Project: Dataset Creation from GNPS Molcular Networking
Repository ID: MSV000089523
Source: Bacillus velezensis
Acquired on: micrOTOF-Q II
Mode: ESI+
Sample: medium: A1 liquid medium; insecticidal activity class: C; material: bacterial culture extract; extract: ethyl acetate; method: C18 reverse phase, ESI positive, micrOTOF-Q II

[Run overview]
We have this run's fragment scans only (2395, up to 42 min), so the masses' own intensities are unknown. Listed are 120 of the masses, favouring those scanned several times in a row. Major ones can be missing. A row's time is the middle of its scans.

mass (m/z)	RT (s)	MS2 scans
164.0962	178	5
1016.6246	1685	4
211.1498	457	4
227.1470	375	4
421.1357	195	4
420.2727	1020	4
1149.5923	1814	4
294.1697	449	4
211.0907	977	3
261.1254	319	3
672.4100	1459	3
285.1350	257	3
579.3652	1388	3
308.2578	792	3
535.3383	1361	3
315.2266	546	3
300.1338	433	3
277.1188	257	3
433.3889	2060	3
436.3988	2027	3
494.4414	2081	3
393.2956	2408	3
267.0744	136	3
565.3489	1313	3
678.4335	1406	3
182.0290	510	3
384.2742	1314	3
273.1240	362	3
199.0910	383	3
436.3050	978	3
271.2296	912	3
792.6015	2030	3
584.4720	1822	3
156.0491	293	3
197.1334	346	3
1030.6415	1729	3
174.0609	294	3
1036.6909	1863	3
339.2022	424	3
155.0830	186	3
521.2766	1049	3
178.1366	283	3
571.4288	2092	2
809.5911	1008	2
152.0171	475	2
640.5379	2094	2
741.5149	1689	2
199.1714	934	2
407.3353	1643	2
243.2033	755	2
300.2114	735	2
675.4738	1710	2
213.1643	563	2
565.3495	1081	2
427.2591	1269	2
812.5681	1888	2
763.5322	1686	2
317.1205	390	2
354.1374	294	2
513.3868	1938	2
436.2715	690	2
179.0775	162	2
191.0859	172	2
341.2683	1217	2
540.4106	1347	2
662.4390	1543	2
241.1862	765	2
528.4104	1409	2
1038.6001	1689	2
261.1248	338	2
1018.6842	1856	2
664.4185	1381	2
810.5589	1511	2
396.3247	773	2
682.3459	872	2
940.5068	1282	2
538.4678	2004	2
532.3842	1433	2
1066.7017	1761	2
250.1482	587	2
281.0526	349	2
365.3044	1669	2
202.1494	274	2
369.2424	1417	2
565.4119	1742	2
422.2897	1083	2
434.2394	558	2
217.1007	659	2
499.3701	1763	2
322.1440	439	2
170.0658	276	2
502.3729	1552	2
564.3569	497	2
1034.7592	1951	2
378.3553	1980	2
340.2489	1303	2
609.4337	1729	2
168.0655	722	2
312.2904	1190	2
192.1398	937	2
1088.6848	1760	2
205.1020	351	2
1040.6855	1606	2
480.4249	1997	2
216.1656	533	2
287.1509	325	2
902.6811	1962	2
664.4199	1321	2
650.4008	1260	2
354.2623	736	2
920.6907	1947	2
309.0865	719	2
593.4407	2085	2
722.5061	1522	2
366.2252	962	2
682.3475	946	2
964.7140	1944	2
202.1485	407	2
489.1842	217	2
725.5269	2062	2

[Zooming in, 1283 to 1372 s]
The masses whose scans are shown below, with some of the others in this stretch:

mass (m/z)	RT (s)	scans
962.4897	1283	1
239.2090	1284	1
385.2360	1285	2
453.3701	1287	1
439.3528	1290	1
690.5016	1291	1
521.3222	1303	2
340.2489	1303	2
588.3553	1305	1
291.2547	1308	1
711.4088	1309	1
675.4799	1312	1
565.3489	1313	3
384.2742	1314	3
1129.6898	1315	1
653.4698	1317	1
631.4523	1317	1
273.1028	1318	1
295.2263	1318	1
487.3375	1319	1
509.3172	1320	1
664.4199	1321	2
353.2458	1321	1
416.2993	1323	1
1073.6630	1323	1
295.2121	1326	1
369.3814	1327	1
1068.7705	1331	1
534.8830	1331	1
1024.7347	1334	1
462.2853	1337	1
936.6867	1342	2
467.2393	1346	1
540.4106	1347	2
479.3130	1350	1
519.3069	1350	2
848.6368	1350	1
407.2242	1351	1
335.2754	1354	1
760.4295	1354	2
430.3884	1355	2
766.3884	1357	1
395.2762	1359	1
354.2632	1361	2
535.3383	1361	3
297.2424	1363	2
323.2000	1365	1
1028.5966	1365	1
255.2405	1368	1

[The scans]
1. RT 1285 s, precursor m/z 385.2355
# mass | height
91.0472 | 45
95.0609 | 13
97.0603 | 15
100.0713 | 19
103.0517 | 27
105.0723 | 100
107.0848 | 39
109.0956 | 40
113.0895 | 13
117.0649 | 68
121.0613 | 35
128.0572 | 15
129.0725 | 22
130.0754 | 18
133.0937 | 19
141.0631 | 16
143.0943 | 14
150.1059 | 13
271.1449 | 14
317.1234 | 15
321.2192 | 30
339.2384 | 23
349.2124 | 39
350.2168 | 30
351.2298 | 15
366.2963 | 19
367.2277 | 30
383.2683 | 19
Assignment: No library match. Formula: undetermined. Neutral losses: 2 H2O to 349.2124, CH2O2 + H2O to 321.2192. Low-mass fragments fit 95.0609 C5H7N2+.

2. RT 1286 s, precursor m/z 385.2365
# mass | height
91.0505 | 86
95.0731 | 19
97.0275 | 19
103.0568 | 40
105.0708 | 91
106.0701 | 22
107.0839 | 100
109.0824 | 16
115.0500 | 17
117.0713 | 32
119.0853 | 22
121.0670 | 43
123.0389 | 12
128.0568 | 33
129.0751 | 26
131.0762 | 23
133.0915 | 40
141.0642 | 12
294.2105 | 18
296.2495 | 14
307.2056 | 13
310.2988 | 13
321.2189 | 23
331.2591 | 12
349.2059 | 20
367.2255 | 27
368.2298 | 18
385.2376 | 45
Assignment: Ion formula probably C24H33O4+. Much of the strong signal is not assigned to this ion.

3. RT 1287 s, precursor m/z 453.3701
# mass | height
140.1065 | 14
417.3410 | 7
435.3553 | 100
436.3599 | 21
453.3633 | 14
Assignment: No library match. Ranked ion formulas (unconfirmed): C26H49N2O4+ 0.57. If right, neutral C26H48N2O4, [M+H]+. Under C26H49N2O4+: assigned product ions: 435.3553 C26H47N2O3+, 417.3410 C26H45N2O2+, 140.1065 C8H14NO+. Neutral losses: H2O to 435.3553.

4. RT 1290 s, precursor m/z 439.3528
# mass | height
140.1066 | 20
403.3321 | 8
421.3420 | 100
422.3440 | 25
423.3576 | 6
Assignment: Ion formula probably C25H47N2O4+.
Annotated peaks:
- 421.3420 C25H45N2O3+ (loss of H2O)
- 403.3321 C25H43N2O2+ (loss of 2 H2O)
- 140.1066 C8H14NO+

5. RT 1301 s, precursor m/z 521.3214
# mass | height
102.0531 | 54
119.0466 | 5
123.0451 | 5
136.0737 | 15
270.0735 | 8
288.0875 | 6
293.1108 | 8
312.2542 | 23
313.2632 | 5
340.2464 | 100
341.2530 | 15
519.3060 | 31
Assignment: C28H45N2O7+; most likely C28H44N2O7 as [M+H]+. No structure assigned. Class: Carboxylic acids and derivatives.
Possible structures for C28H44N2O7 [M+H]+ (probability):
- CCCCCCCCCCCCCC(=O)NC(CCC(=O)O)C(=O)NC(Cc1ccc(O)cc1)C(=O)O (in silico) (0.10)
- CCCCCCCCCCCCCC(=O)NC(Cc1ccc(O)cc1)C(=O)NC(CCC(=O)O)C(=O)O (in silico) (0.05)
- something else (0.85)
Annotated peaks:
- 340.2464 C19H34NO4+
- 313.2632 C21H33N2+
- 293.1108 C14H17N2O5+
- 270.0735 C15H12NO4+
- 136.0737 C8H10NO+
- 123.0451 C7H7O2+
- 102.0531 C4H8NO2+

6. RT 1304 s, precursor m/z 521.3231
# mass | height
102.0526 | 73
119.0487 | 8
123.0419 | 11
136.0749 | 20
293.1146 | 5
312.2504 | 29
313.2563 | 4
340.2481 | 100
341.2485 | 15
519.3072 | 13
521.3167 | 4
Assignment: C28H45N2O7+; most likely C28H44N2O7 as [M+H]+. No structure assigned. Class: Carboxylic acids and derivatives.
Possible structures for C28H44N2O7 [M+H]+ (probability):
- CCCCCCCCCCCCCC(=O)NC(CCC(=O)O)C(=O)NC(Cc1ccc(O)cc1)C(=O)O (in silico) (0.10)
- CCCCCCCCCCCCCC(=O)NC(Cc1ccc(O)cc1)C(=O)NC(CCC(=O)O)C(=O)O (in silico) (0.05)
- something else (0.85)
Annotated peaks:
- 521.3167 C28H45N2O7+ (precursor)
- 340.2481 C19H34NO4+
- 312.2504 C18H34NO3+
- 293.1146 C14H17N2O5+
- 136.0749 C8H10NO+
- 123.0419 C7H7O2+
- 119.0487 C8H7O+
- 102.0526 C4H8NO2+

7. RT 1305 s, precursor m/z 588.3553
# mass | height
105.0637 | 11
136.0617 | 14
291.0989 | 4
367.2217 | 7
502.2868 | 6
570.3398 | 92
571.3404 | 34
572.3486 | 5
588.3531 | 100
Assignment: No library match. Formula: undetermined. Neutral losses: H2O to 570.3398. Low-mass fragments fit 105.0637 C3H9N2O2+.

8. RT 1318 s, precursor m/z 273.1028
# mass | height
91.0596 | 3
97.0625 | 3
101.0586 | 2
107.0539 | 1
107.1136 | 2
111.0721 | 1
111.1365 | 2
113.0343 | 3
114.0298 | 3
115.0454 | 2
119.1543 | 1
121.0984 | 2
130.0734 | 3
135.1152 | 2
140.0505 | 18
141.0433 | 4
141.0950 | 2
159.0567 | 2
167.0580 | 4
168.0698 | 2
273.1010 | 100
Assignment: Ion formula C18H13N2O+; adduct and structure open. A better scan would help confirm this.

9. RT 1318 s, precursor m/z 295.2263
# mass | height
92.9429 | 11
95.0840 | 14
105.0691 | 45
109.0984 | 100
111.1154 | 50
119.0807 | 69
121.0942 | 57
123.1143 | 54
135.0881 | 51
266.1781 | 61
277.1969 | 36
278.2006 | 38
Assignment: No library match. Formula: undetermined. Neutral losses: NH3 to 278.2006. Low-mass fragments fit 111.1154 C8H15+.

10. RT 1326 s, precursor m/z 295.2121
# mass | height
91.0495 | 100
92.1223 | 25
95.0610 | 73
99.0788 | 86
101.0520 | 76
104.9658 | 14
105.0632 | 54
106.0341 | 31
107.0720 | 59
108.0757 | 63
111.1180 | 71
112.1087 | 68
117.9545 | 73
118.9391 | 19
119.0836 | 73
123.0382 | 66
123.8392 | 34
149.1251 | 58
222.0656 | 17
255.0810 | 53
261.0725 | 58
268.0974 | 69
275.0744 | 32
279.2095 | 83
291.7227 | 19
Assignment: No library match. Formula: undetermined. Low-mass fragments fit 111.1180 C8H15+, 95.0610 C5H7N2+.

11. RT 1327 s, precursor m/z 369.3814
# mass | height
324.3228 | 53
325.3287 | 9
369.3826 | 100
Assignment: [M+H]+ of C23H48N2O; probably Stearamidopropyl dimethylamine, CCCCCCCCCCCCCCCCCC(=O)NCCCN(C)C or a near isomer. A better scan would help confirm this.
Annotated peaks:
- 369.3826 C23H49N2O+ (precursor)
- 324.3228 C21H42NO+ (loss of C2H7N)

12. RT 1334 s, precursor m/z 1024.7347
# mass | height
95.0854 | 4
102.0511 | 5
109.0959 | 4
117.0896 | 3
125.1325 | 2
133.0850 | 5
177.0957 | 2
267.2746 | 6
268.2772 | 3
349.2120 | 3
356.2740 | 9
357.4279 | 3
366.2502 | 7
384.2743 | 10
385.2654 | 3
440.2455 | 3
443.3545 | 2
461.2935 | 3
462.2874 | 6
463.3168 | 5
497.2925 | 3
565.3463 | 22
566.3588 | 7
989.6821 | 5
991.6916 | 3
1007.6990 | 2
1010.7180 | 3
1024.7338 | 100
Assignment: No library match. Formula: undetermined. Neutral losses: NH3 to 1007.6990. Low-mass fragments fit 125.1325 C9H17+.

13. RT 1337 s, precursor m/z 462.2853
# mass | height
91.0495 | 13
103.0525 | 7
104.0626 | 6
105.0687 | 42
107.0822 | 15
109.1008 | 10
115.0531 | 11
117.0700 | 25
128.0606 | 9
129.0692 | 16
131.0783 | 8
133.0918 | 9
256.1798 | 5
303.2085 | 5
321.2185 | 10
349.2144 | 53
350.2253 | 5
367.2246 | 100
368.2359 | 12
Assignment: Ion formula probably C26H40NO6+.
Annotated peaks:
- 367.2246 C24H31O3+
- 349.2144 C24H29O2+
- 321.2185 C23H29O+
- 303.2085 C23H27+
- 129.0692 C10H9+
- 117.0700 C9H9+
- 115.0531 C9H7+
- 109.1008 C8H13+
- 105.0687 C8H9+
- 103.0525 C8H7+

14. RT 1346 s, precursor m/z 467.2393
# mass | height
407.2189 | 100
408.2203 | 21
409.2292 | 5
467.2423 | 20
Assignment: Tentatively Bufotalin, CC(=O)OC1CC2(O)C3CCC4CC(O)CCC4(C)C3CCC2(C)C1c1ccc(=O)oc1 (C26H36O6, [M+Na]+). Class: Steroids and steroid derivatives.
Possible structures for C26H36O6 [M+Na]+ (probability):
- Bufotalin, CC(=O)OC1CC2(O)C3CCC4CC(O)CCC4(C)C3CCC2(C)C1c1ccc(=O)oc1 (0.61)
- something else (0.39)
Annotated peaks:
- 467.2423 C26H36NaO6+ (precursor)
- 409.2292 C24H34NaO4+ (loss of C2H2O2)

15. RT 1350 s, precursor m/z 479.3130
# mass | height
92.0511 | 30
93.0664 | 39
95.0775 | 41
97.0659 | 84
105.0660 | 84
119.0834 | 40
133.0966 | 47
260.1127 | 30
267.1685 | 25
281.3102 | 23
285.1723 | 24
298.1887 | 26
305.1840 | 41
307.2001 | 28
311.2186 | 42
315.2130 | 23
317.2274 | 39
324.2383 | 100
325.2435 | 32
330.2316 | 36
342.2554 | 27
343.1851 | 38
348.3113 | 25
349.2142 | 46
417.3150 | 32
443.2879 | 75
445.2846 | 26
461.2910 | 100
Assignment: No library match. Formula: undetermined. Neutral losses: 2 H2O to 443.2879. Low-mass fragments fit 97.0659 C6H9O+.

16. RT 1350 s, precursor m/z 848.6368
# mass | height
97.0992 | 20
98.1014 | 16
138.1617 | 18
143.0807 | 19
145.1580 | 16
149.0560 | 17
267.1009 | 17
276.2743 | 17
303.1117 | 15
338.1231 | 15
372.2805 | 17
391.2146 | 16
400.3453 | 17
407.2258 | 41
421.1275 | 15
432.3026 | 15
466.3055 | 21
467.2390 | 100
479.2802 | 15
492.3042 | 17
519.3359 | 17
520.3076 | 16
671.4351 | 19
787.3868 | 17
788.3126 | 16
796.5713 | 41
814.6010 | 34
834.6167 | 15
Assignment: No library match. Formula: undetermined. Low-mass fragments fit 145.1580 C9H21O+, 97.0992 C7H13+.

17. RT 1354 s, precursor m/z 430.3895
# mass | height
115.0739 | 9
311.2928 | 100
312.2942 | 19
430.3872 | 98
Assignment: Tentatively bis(2-hydroxyethyl)-methyl-(2-octadecanoyloxyethyl)azanium, CCCCCCCCCCCCCCCCCC(=O)OCC[N+](C)(CCO)CCO or a related isomer (C25H52NO4, [M]+).
Annotated peaks:
- 430.3872 C25H52NO4+ (precursor)
- 311.2928 C20H39O2+
- 115.0739 C6H11O2+

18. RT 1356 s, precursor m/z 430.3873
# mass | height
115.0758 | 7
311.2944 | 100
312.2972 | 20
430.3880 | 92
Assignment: Tentatively bis(2-hydroxyethyl)-methyl-(2-octadecanoyloxyethyl)azanium, CCCCCCCCCCCCCCCCCC(=O)OCC[N+](C)(CCO)CCO or a related isomer (C25H52NO4, [M]+).
Annotated peaks:
- 430.3880 C25H52NO4+ (precursor)
- 311.2944 C20H39O2+
- 115.0758 C6H11O2+

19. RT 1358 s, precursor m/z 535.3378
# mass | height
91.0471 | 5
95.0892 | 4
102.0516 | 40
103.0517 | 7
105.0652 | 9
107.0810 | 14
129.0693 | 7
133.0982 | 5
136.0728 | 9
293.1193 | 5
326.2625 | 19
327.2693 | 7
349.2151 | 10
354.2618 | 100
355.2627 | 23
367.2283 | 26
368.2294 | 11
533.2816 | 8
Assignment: Ion formula probably C29H47N2O7+.
Annotated peaks:
- 354.2618 C20H36NO4+
- 327.2693 C23H35O+
- 133.0982 C5H13N2O2+
- 129.0693 C10H9+
- 107.0810 C3H11N2O2+
- 105.0652 C3H9N2O2+

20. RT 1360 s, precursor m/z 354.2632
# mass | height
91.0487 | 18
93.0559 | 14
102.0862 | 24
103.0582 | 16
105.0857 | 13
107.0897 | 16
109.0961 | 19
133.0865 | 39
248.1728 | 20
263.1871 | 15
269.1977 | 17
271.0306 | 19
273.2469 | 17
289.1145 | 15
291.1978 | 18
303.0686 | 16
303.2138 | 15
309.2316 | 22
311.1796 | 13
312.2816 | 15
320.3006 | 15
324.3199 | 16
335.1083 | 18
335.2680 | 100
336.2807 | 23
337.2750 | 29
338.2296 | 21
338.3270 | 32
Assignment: Ion formula probably C20H36NO4+. Much of the strong signal is not assigned to this ion.

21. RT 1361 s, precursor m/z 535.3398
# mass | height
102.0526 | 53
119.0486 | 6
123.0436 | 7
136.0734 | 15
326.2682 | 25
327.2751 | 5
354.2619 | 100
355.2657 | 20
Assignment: C29H47N2O7+; most likely C29H46N2O7 as [M+H]+. No structure assigned. Class: Carboxylic acids and derivatives.
Annotated peaks:
- 354.2619 C20H36NO4+
- 326.2682 C19H36NO3+
- 136.0734 C8H10NO+
- 123.0436 C7H7O2+
- 119.0486 C8H7O+
- 102.0526 C4H8NO2+

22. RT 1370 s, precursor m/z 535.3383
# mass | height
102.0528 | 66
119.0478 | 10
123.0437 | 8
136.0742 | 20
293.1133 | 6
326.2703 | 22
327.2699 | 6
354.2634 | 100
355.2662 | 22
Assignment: C29H47N2O7+; most likely C29H46N2O7 as [M+H]+. No structure assigned. Class: Carboxylic acids and derivatives.
Annotated peaks:
- 354.2634 C20H36NO4+
- 327.2699 C23H35O+
- 136.0742 C8H10NO+
- 123.0437 C7H7O2+
- 119.0478 C8H7O+
- 102.0528 C4H8NO2+

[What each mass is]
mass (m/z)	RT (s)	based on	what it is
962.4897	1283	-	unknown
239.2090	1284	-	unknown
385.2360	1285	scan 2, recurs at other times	tentatively C24H33O4+ (the spectrum may be mixed) (perhaps background, or a peak's tail)
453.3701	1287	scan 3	unknown
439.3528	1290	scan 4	tentatively C25H47N2O4+
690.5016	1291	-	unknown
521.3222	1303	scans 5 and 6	probably C28H44N2O7 [M+H]+
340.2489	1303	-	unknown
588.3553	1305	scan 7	unknown
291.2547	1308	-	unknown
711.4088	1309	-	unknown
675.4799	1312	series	likely an ethoxylated polymer, in a series 44.026 Da apart in neutral mass
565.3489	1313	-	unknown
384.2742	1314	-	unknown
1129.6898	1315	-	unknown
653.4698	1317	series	likely an ethoxylated polymer, in a series 44.026 Da apart in neutral mass
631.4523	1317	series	likely an ethoxylated polymer, in a series 44.026 Da apart in neutral mass
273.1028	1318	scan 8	probably C18H13N2O+
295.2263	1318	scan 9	unknown
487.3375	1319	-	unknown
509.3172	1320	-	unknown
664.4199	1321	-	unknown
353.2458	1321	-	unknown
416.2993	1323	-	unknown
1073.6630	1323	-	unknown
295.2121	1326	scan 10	unknown
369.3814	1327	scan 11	likely Stearamidopropyl dimethylamine or an isomer, C23H48N2O [M+H]+, usually a lab contaminant
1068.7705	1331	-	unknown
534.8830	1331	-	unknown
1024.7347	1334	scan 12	unknown
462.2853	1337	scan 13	tentatively C26H40NO6+
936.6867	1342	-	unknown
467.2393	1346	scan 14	tentatively Bufotalin, C26H36O6 [M+Na]+
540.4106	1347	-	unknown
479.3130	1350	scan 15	unknown
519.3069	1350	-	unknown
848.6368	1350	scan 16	unknown
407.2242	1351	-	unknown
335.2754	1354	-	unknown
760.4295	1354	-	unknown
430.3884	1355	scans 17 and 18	tentatively bis(2-hydroxyethyl)-methyl-(2-octadecanoyloxyethyl)azanium or an isomer, C25H52NO4 [M]+, usually a lab contaminant
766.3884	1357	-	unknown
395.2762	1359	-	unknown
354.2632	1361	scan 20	tentatively C20H36NO4+ (the spectrum may be mixed)
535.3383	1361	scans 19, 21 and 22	probably C29H46N2O7 [M+H]+
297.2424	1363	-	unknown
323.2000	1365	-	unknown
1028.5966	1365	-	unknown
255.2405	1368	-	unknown